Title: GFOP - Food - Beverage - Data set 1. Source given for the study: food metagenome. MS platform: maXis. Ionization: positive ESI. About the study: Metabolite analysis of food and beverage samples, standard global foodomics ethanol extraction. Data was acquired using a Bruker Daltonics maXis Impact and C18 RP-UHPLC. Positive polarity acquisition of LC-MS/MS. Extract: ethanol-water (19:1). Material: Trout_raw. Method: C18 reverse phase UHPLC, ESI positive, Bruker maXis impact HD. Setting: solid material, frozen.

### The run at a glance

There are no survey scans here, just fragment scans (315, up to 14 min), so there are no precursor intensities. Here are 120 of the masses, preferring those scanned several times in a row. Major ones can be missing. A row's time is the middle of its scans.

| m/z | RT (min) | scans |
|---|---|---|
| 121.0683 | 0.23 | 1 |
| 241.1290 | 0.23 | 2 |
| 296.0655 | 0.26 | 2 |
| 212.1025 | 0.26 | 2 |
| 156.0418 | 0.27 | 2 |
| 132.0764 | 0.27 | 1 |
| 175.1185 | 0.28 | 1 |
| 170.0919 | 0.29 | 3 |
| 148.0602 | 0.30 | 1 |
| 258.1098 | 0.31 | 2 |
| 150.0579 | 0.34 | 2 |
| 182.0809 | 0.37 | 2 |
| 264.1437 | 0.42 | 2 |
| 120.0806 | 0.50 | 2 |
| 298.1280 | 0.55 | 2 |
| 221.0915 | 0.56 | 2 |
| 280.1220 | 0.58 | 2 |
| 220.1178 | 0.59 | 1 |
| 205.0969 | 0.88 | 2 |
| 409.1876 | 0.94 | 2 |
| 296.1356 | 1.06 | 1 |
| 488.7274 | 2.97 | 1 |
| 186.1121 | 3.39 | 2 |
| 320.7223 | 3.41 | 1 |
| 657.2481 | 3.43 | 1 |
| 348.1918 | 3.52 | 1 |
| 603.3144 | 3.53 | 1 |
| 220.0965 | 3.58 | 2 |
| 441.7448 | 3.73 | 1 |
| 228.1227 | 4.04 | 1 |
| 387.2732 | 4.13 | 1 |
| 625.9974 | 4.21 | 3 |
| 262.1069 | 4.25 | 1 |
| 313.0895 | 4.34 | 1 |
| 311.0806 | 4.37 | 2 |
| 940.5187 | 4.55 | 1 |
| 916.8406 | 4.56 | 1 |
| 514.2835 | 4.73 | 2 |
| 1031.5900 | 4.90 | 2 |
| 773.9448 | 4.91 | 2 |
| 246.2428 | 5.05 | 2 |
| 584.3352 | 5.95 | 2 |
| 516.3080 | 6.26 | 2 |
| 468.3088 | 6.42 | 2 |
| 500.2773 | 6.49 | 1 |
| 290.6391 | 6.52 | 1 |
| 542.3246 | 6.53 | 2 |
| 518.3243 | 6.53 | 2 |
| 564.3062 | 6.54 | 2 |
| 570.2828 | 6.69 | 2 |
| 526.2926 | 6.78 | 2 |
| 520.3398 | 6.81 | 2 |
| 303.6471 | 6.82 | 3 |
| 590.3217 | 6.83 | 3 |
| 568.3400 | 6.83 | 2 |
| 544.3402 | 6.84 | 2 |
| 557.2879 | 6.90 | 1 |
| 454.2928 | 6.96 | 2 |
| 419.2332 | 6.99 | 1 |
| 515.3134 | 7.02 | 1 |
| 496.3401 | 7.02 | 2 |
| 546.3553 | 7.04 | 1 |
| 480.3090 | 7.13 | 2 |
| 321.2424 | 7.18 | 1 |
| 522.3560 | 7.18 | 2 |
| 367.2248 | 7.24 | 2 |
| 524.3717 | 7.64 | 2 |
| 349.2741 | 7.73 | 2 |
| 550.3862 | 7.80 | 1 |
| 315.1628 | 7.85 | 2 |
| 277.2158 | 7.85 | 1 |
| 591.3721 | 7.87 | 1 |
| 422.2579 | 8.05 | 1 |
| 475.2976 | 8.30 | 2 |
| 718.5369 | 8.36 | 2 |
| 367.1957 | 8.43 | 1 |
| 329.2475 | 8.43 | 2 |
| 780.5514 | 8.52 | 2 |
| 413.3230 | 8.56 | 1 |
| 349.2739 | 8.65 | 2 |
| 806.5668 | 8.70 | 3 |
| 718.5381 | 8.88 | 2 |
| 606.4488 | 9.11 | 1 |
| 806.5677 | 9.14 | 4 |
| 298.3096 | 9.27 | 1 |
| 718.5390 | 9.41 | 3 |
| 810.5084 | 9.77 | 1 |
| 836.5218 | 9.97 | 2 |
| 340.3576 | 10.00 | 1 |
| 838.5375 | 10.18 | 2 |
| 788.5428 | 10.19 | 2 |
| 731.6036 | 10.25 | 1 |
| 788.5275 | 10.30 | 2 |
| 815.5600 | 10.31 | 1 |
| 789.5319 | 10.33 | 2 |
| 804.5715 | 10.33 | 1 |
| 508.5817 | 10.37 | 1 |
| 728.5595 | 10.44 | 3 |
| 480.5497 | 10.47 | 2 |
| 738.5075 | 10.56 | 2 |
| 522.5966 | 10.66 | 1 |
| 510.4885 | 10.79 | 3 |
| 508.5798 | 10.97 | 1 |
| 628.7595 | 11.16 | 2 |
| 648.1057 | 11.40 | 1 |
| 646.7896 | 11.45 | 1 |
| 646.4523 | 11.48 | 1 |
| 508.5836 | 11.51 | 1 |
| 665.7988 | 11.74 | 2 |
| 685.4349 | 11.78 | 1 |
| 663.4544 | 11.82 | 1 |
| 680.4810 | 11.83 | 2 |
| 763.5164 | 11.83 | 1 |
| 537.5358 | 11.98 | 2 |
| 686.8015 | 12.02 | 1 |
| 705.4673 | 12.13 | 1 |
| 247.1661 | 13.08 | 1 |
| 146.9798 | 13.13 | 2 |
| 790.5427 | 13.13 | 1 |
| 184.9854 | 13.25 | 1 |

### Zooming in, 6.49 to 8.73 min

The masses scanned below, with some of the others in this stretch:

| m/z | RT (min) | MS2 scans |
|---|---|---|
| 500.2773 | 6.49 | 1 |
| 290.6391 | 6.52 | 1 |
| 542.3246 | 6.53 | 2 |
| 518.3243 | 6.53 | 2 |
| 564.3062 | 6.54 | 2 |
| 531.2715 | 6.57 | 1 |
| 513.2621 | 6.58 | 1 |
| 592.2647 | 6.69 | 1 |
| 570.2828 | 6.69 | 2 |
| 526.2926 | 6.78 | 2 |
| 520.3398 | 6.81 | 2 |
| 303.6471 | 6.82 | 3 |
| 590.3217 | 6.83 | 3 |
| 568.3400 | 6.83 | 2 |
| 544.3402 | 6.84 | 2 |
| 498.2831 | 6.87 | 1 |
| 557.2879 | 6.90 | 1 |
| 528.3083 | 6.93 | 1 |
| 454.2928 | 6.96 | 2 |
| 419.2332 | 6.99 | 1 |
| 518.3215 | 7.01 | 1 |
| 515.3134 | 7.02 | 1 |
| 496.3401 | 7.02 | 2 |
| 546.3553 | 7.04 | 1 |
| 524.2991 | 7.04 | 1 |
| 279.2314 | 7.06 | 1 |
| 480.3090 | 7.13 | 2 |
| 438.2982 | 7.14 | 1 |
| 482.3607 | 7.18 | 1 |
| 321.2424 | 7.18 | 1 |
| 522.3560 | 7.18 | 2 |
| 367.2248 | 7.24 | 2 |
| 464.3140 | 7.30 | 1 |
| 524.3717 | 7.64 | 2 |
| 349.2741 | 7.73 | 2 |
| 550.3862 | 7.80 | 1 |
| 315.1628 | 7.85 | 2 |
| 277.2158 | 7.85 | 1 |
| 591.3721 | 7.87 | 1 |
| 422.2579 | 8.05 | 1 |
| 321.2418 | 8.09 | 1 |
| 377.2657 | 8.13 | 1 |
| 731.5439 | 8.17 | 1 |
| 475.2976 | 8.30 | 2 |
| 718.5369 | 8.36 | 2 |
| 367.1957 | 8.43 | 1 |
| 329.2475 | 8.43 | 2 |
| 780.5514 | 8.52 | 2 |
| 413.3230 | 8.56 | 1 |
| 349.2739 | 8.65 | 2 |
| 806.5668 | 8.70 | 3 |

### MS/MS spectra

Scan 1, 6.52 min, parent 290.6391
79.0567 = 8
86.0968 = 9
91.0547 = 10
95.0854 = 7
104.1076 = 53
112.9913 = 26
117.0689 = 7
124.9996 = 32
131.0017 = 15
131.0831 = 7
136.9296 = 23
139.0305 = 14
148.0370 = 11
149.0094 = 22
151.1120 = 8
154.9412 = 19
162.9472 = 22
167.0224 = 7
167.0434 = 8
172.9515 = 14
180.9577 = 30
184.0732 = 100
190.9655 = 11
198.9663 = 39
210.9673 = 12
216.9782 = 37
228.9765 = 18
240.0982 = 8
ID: Small ions: 86.0968 C5H12N+.

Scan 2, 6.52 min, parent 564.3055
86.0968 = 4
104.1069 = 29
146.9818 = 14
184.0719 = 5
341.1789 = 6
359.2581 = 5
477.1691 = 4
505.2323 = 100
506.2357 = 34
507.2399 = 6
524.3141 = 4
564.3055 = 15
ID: Likely the lipid LPC 20:5 (C28H48NO7P, [M+Na]+).
Annotated peaks:
  m/z 524.3141 C28H47NO6P+ loss of HNaO
  m/z 505.2323 C25H39NaO7P+ loss of C3H9N
  m/z 359.2581 C23H35O3+
  m/z 184.0719 C10H11NNaO+
  m/z 146.9818 C2H5NaO4P+
  m/z 104.1069 C5H14NO+
  m/z 86.0968 C5H12N+

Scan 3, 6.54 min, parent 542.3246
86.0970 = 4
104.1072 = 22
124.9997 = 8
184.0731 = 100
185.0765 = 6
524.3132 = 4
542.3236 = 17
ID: Comes out with scan 2, and the two masses fit one molecule, C28H48NO7P, as [M+Na]+ there and [M+H]+ here. [M+H]+ of LPC 20:5, C28H48NO7P (rule-based lipid annotation).
Annotated peaks:
  m/z 542.3236 C28H49NO7P+ (precursor)
  m/z 184.0731 C5H15NO4P+
  m/z 124.9997 C2H6O4P+
  m/z 104.1072 C5H14NO+
  m/z 86.0970 C5H12N+

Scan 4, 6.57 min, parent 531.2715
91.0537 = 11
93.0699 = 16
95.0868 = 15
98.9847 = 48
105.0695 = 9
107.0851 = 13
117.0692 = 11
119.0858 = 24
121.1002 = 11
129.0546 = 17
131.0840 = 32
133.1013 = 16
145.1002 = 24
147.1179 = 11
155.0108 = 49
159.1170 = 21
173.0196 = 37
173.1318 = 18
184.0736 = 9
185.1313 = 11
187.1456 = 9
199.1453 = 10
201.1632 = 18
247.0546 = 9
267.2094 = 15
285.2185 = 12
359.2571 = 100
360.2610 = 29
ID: Tentatively the lipid LPG 20:5 (C26H43O9P, [M+H]+).
Annotated peaks:
  m/z 359.2571 C23H35O3+
  m/z 201.1632 C15H21+
  m/z 185.1313 C14H17+
  m/z 173.1318 C13H17+
  m/z 159.1170 C12H15+
  m/z 155.0108 C3H8O5P+
  m/z 145.1002 C11H13+
  m/z 133.1013 C10H13+
  m/z 129.0546 C6H9O3+
  m/z 121.1002 C9H13+
  m/z 119.0858 C9H11+
  m/z 117.0692 C9H9+
  m/z 107.0851 C8H11+
  m/z 105.0695 C8H9+
  m/z 98.9847 H4O4P+
  m/z 93.0699 C7H9+
  m/z 91.0537 C7H7+

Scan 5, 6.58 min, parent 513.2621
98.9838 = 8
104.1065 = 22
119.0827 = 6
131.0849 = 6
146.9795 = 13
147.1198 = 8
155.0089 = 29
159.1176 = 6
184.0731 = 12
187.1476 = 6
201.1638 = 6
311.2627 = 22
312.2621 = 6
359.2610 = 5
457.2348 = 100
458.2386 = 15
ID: Tentatively the lipid LPG 20:5 (C26H43O9P, [M+H-H2O]+). Another ion of the same compound would help confirm this.
Annotated peaks:
  m/z 457.2348 C23H38O7P+ loss of C3H4O
  m/z 201.1638 C15H21+
  m/z 187.1476 C14H19+
  m/z 159.1176 C12H15+
  m/z 131.0849 C10H11+
  m/z 98.9838 H4O4P+

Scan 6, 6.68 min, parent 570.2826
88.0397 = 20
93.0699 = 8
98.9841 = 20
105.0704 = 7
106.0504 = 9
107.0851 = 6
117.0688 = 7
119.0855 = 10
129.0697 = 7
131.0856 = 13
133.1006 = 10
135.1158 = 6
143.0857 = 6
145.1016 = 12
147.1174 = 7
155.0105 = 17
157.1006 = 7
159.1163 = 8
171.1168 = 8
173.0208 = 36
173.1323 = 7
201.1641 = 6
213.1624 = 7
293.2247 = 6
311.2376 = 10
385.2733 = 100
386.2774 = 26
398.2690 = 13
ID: [M+H]+ of C28H44NO9P. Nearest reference: LPS 22:6; the fit is partial. Class: lysophosphatidylserine.
Annotated peaks:
  m/z 398.2690 C25H36NO3+
  m/z 385.2733 C25H37O3+
  m/z 311.2376 C22H31O+
  m/z 213.1624 C16H21+
  m/z 201.1641 C15H21+
  m/z 173.1323 C13H17+
  m/z 173.0208 C3H10O6P+
  m/z 171.1168 C13H15+
  m/z 159.1163 C12H15+
  m/z 157.1006 C12H13+
  m/z 155.0105 C3H8O5P+
  m/z 147.1174 C11H15+
  m/z 145.1016 C11H13+
  m/z 143.0857 C11H11+
  m/z 135.1158 C10H15+
  m/z 133.1006 C10H13+
  m/z 131.0856 C10H11+
  m/z 129.0697 C10H9+
  m/z 119.0855 C9H11+
  m/z 117.0688 C9H9+
  m/z 107.0851 C8H11+
  m/z 106.0504 C3H8NO3+
  m/z 105.0704 C8H9+
  m/z 98.9841 H4O4P+
  m/z 93.0699 C7H9+

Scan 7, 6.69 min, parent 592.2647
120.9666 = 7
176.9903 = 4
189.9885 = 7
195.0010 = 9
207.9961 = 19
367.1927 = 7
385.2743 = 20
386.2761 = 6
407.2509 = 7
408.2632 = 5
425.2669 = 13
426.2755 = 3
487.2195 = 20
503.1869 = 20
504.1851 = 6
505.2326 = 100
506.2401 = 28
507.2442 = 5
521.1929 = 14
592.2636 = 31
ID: Appears at about the same time as scan 6, and together they fit one molecule, C28H44NO9P, as [M+H]+ there and [M+Na]+ here. Tentatively the lipid LPS 22:6 (C28H44NO9P, [M+Na]+).
Annotated peaks:
  m/z 592.2636 C28H44NNaO9P+ (precursor)
  m/z 385.2743 C25H37O3+

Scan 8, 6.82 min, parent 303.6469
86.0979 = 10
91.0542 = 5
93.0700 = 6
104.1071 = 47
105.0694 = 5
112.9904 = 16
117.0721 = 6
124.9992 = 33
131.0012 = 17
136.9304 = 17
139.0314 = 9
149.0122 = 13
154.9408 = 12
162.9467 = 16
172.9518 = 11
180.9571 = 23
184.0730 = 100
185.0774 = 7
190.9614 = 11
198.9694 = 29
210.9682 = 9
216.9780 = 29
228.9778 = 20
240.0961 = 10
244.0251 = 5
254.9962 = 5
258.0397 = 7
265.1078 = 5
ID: Small ions: 93.0700 C7H9+.

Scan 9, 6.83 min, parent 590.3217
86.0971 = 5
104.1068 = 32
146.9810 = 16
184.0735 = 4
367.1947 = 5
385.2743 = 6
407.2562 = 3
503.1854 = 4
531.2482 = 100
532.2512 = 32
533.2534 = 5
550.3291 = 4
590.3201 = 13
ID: Tentatively the lipid LPC 22:6 (C30H50NO7P, [M+Na]+).
Annotated peaks:
  m/z 531.2482 C27H41NaO7P+ loss of C3H9N
  m/z 385.2743 C25H37O3+
  m/z 146.9810 C2H5NaO4P+
  m/z 104.1068 C5H14NO+
  m/z 86.0971 C5H12N+

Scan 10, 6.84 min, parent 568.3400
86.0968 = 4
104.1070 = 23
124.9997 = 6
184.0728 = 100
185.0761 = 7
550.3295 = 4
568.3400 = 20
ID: Comes out with scan 9, and the two masses fit one molecule, C30H50NO7P, as [M+Na]+ there and [M+H]+ here. LPC 22:6, C30H50NO7P, [M+H]+; lysophosphatidylcholine by its class-specific fragments.
Annotated peaks:
  m/z 568.3400 C30H51NO7P+ (precursor)
  m/z 550.3295 C30H49NO6P+ loss of H2O
  m/z 184.0728 C5H15NO4P+
  m/z 124.9997 C2H6O4P+
  m/z 104.1070 C5H14NO+
  m/z 86.0968 C5H12N+

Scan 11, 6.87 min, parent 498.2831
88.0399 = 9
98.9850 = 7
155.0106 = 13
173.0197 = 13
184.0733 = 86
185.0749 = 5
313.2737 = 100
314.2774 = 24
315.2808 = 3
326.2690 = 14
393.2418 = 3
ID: Tentatively the lipid LPS 16:0 (C22H44NO9P, [M+H]+).
Annotated peaks:
  m/z 326.2690 C19H36NO3+
  m/z 313.2737 C19H37O3+
  m/z 184.0733 C5H15NO4P+
  m/z 173.0197 C3H10O6P+
  m/z 155.0106 C3H8O5P+
  m/z 98.9850 H4O4P+
  m/z 88.0399 C3H6NO2+

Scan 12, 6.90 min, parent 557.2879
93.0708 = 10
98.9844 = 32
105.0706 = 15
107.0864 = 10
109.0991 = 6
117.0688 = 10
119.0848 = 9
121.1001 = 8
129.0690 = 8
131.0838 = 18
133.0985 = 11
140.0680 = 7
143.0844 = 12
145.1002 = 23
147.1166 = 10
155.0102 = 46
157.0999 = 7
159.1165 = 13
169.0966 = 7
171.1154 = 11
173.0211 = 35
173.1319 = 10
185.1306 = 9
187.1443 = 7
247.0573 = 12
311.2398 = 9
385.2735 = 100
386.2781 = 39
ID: Tentatively the lipid LPG 22:6 (C28H45O9P, [M+H]+).
Annotated peaks:
  m/z 385.2735 C25H37O3+
  m/z 247.0573 C6H16O8P+
  m/z 173.1319 C13H17+
  m/z 173.0211 C3H10O6P+
  m/z 159.1165 C12H15+
  m/z 155.0102 C3H8O5P+
  m/z 147.1166 C11H15+
  m/z 145.1002 C11H13+
  m/z 143.0844 C11H11+
  m/z 129.0690 C10H9+
  m/z 121.1001 C9H13+
  m/z 119.0848 C9H11+
  m/z 117.0688 C9H9+
  m/z 105.0706 C8H9+
  m/z 98.9844 H4O4P+

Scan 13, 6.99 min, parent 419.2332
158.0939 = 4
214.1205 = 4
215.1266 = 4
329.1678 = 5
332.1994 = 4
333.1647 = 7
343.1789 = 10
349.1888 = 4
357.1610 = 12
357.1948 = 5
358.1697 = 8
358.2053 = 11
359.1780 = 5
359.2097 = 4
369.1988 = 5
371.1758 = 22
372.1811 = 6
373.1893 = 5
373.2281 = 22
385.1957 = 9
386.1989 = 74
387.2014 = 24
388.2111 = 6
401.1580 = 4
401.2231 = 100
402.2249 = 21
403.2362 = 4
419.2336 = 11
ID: C26H31N2O3+; most likely C26H30N2O3 as [M+H]+. No structure assigned.
Annotated peaks:
  m/z 419.2336 C26H31N2O3+ (precursor)
  m/z 401.2231 C26H29N2O2+ loss of H2O
  m/z 386.1989 C25H26N2O2+•
  m/z 373.2281 C25H29N2O+ loss of CH2O2
  m/z 373.1893 C24H25N2O2+ loss of C2H6O
  m/z 371.1758 C24H23N2O2+
  m/z 358.2053 C24H26N2O+•
  m/z 357.1948 C24H25N2O+ loss of C2H6O2
  m/z 357.1610 C23H21N2O2+
  m/z 343.1789 C23H23N2O+ loss of C3H8O2

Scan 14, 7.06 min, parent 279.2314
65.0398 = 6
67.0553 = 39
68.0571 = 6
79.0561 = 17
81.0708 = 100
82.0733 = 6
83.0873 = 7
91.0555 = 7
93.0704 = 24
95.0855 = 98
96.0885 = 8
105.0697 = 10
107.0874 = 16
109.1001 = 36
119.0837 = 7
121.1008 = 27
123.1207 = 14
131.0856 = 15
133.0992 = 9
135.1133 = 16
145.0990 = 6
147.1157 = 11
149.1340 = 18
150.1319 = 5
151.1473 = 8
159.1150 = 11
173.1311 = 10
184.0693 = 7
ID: Composition C18H31O2+; not identified further. This scan alone may not settle the call.

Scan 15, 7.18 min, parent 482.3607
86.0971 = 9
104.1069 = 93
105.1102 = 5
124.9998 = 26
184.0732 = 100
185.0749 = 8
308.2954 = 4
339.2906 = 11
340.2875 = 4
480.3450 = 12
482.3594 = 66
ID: Likely the lipid LPC O-16:0 (C24H52NO6P, [M+H]+).
Annotated peaks:
  m/z 482.3594 C24H53NO6P+ (precursor)
  m/z 339.2906 C21H39O3+
  m/z 184.0732 C5H15NO4P+
  m/z 124.9998 C2H6O4P+
  m/z 104.1069 C5H14NO+
  m/z 86.0971 C5H12N+

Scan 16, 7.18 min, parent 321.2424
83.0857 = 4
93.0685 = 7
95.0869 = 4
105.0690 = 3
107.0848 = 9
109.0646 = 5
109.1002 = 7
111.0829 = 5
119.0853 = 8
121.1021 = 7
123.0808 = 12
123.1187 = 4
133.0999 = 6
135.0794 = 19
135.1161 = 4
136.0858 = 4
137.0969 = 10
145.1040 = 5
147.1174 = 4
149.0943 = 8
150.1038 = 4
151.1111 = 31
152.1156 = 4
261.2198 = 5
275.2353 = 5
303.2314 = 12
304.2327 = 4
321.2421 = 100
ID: C20H33O3+; most likely C20H32O3 as [M+H]+. No structure assigned.
Annotated peaks:
  m/z 321.2421 C20H33O3+ (precursor)
  m/z 303.2314 C20H31O2+ loss of H2O
  m/z 275.2353 C19H31O+ loss of CH2O2
  m/z 261.2198 C18H29O+ loss of C2H4O2
  m/z 151.1111 C10H15O+
  m/z 150.1038 C10H14O+•
  m/z 147.1174 C11H15+
  m/z 135.1161 C10H15+
  m/z 135.0794 C9H11O+
  m/z 123.0808 C8H11O+
  m/z 119.0853 C9H11+
  m/z 109.1002 C8H13+
  m/z 109.0646 C7H9O+
  m/z 107.0848 C8H11+
  m/z 105.0690 C8H9+
  m/z 83.0857 C6H11+

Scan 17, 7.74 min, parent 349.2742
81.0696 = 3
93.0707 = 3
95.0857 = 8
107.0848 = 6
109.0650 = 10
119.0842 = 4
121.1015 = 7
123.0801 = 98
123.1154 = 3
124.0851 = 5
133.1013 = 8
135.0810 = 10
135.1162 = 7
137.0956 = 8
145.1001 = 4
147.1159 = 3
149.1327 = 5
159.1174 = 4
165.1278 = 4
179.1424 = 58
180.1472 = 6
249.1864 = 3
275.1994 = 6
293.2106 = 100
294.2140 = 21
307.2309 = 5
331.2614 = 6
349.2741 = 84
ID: Composition C22H37O3+; not identified further.
Annotated peaks:
  m/z 349.2741 C22H37O3+ (precursor)
  m/z 331.2614 C22H35O2+ loss of H2O
  m/z 293.2106 C18H29O3+ loss of C4H8
  m/z 275.1994 C18H27O2+ loss of C4H10O
  m/z 179.1424 C12H19O+
  m/z 159.1174 C12H15+
  m/z 149.1327 C11H17+
  m/z 145.1001 C11H13+
  m/z 137.0956 C9H13O+
  m/z 135.1162 C10H15+
  m/z 135.0810 C9H11O+
  m/z 133.1013 C10H13+
  m/z 123.0801 C8H11O+
  m/z 121.1015 C9H13+
  m/z 109.0650 C7H9O+
  m/z 107.0848 C8H11+
  m/z 95.0857 C7H11+

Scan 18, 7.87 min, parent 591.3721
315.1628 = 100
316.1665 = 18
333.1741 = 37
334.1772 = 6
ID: Ranked ion formulas (unconfirmed): C34H55O6S+ 0.21.

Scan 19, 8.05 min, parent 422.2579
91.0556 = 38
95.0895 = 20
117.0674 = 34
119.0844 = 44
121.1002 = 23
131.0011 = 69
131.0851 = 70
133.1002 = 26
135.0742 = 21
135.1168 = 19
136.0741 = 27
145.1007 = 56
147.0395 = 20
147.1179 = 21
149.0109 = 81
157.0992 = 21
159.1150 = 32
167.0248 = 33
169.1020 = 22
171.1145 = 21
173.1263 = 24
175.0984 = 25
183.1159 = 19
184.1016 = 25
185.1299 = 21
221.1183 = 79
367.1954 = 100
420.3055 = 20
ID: Small ions: 145.1007 C11H13+, 135.1168 C10H15+, 133.1002 C10H13+, 131.0851 C10H11+, 121.1002 C9H13+, 119.0844 C9H11+.

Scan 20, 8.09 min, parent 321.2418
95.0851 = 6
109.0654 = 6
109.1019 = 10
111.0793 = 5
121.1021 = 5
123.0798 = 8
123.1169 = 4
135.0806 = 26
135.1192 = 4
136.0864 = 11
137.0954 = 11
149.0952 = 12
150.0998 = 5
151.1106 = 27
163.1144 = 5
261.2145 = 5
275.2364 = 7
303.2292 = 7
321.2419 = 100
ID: Composition C20H33O3+; not identified further.
Annotated peaks:
  m/z 321.2419 C20H33O3+ (precursor)
  m/z 275.2364 C19H31O+ loss of CH2O2
  m/z 151.1106 C10H15O+
  m/z 149.0952 C10H13O+
  m/z 137.0954 C9H13O+
  m/z 135.0806 C9H11O+
  m/z 123.1169 C9H15+
  m/z 123.0798 C8H11O+
  m/z 111.0793 C7H11O+
  m/z 109.1019 C8H13+
  m/z 109.0654 C7H9O+
  m/z 95.0851 C7H11+

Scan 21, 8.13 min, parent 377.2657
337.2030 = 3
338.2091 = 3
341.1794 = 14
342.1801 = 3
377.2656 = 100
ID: Ion formula probably C21H38NaO4+.

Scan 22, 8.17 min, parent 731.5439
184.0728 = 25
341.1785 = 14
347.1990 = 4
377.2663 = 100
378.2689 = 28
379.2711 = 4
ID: Composition C42H76NaO8+; not identified further.

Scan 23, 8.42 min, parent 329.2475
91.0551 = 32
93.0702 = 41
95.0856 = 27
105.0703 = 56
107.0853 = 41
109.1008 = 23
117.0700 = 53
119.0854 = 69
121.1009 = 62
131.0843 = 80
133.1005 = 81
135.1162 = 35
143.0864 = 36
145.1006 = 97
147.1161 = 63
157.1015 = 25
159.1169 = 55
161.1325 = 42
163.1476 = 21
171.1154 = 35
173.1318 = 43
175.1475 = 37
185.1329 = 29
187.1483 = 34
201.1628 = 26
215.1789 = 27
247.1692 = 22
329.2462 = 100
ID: Composition C22H33O2+; not identified further. Likely class: Fatty Acyls.
Annotated peaks:
  m/z 329.2462 C22H33O2+ (precursor)
  m/z 247.1692 C16H23O2+ loss of C6H10
  m/z 215.1789 C16H23+
  m/z 201.1628 C15H21+
  m/z 187.1483 C14H19+
  m/z 185.1329 C14H17+
  m/z 175.1475 C13H19+
  m/z 173.1318 C13H17+
  m/z 163.1476 C12H19+
  m/z 161.1325 C12H17+
  m/z 159.1169 C12H15+
  m/z 157.1015 C12H13+
  m/z 147.1161 C11H15+
  m/z 145.1006 C11H13+
  m/z 135.1162 C10H15+
  m/z 133.1005 C10H13+
  m/z 121.1009 C9H13+
  m/z 119.0854 C9H11+
  m/z 117.0700 C9H9+
  m/z 109.1008 C8H13+
  m/z 107.0853 C8H11+
  m/z 105.0703 C8H9+
  m/z 95.0856 C7H11+
  m/z 93.0702 C7H9+
  m/z 91.0551 C7H7+

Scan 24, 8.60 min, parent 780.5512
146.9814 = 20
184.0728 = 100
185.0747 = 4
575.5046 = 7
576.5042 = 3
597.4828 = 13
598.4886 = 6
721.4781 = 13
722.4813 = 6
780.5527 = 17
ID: Ion formula probably C42H80NNaO8P+. Likely class: Glycerophospholipids.
Annotated peaks:
  m/z 780.5527 C42H80NNaO8P+ (precursor)
  m/z 721.4781 C39H71NaO8P+ loss of C3H9N
  m/z 575.5046 C37H67O4+
  m/z 146.9814 C2H5NaO4P+

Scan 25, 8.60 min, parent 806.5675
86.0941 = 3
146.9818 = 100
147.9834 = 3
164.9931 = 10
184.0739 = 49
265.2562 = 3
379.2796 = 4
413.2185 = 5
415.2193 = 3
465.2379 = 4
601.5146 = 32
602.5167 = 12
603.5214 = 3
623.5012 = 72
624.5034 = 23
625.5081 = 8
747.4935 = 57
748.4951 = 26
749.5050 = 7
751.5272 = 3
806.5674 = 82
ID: Ion formula probably C44H82NNaO8P+. Likely class: Glycerophospholipids.
Annotated peaks:
  m/z 806.5674 C44H82NNaO8P+ (precursor)
  m/z 749.5050 C41H75NaO8P+ loss of C3H7N
  m/z 747.4935 C41H73NaO8P+ loss of C3H9N
  m/z 465.2379 C23H39NaO6P+
  m/z 146.9818 C2H5NaO4P+

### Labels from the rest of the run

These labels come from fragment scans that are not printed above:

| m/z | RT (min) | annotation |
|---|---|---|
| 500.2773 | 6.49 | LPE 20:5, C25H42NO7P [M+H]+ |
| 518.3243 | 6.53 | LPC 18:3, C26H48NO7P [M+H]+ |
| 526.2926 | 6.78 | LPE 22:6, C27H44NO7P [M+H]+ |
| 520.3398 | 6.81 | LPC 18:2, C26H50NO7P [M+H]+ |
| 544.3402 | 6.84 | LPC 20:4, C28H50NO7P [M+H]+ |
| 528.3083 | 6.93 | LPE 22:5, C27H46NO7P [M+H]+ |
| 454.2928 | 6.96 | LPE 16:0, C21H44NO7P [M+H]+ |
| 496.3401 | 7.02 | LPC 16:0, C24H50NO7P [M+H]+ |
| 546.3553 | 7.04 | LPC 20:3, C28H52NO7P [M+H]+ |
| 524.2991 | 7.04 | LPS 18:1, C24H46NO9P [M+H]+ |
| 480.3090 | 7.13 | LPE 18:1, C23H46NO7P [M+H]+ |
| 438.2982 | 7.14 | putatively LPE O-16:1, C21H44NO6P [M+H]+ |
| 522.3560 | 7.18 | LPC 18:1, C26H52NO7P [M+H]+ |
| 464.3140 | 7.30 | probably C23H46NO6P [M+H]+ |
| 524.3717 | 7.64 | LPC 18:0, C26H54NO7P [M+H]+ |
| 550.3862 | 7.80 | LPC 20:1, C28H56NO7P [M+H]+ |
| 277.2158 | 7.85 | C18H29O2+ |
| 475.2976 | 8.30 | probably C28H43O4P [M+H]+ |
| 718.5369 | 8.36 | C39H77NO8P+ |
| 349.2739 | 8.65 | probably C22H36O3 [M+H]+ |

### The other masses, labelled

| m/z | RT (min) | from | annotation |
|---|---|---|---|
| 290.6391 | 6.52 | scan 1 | no label |
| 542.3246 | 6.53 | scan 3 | LPC 20:5, C28H48NO7P [M+H]+ |
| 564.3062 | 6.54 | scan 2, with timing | probably [M+Na]+ of the molecule that gives 542.3246 (LPC 20:5) |
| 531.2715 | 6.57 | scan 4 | tentatively LPG 20:5, C26H43O9P [M+H]+ |
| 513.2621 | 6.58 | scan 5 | tentatively LPG 20:5, C26H43O9P [M+H-H2O]+ |
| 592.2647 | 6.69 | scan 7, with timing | probably [M+Na]+ of the molecule that gives 570.2828 (tentatively LPS 22:6 or an isomer) |
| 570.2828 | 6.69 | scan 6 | tentatively LPS 22:6 or an isomer, C28H44NO9P [M+H]+ |
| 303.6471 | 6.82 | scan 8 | no label |
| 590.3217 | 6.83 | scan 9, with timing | probably [M+Na]+ of the molecule that gives 568.3400 (LPC 22:6) |
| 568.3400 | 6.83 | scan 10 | LPC 22:6, C30H50NO7P [M+H]+ |
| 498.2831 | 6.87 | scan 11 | tentatively LPS 16:0, C22H44NO9P [M+H]+ |
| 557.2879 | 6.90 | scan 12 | tentatively LPG 22:6, C28H45O9P [M+H]+ |
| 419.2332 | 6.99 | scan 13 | probably C26H30N2O3 [M+H]+ |
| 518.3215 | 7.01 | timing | probably [M+Na]+ of the molecule that gives 496.3401 (LPC 16:0) |
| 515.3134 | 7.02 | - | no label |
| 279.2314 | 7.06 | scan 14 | probably C18H31O2+ |
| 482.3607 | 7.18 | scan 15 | likely LPC O-16:0, C24H52NO6P [M+H]+ |
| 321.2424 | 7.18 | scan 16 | probably C20H32O3 [M+H]+ |
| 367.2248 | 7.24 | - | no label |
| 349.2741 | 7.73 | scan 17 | C22H37O3+ |
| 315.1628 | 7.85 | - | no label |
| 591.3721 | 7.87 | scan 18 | no label |
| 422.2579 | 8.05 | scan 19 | no label |
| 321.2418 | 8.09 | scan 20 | C20H33O3+ |
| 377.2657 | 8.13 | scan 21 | tentatively C21H38NaO4+ |
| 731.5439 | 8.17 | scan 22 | C42H76NaO8+ |
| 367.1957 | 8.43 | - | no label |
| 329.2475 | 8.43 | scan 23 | C22H33O2+ |
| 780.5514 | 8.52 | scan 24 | tentatively C42H80NNaO8P+ |
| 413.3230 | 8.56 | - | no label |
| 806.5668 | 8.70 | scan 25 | tentatively C44H82NNaO8P+ |

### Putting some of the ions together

- At 6.53 min, 2 masses probably come from one molecule, LPC 20:5 (C28H48NO7P): 542.3246 [M+H]+ and 564.3062 [M+Na]+.
- At 6.69 min, 2 masses probably come from one molecule, tentatively LPS 22:6 or an isomer (C28H44NO9P): 570.2828 [M+H]+ and 592.2647 [M+Na]+.
- At 6.83 min, 2 masses probably come from one molecule, LPC 22:6 (C30H50NO7P): 568.3400 [M+H]+ and 590.3217 [M+Na]+.
- At 7.02 min, 2 masses probably come from one molecule, LPC 16:0 (C24H50NO7P): 496.3401 [M+H]+ and 518.3215 [M+Na]+.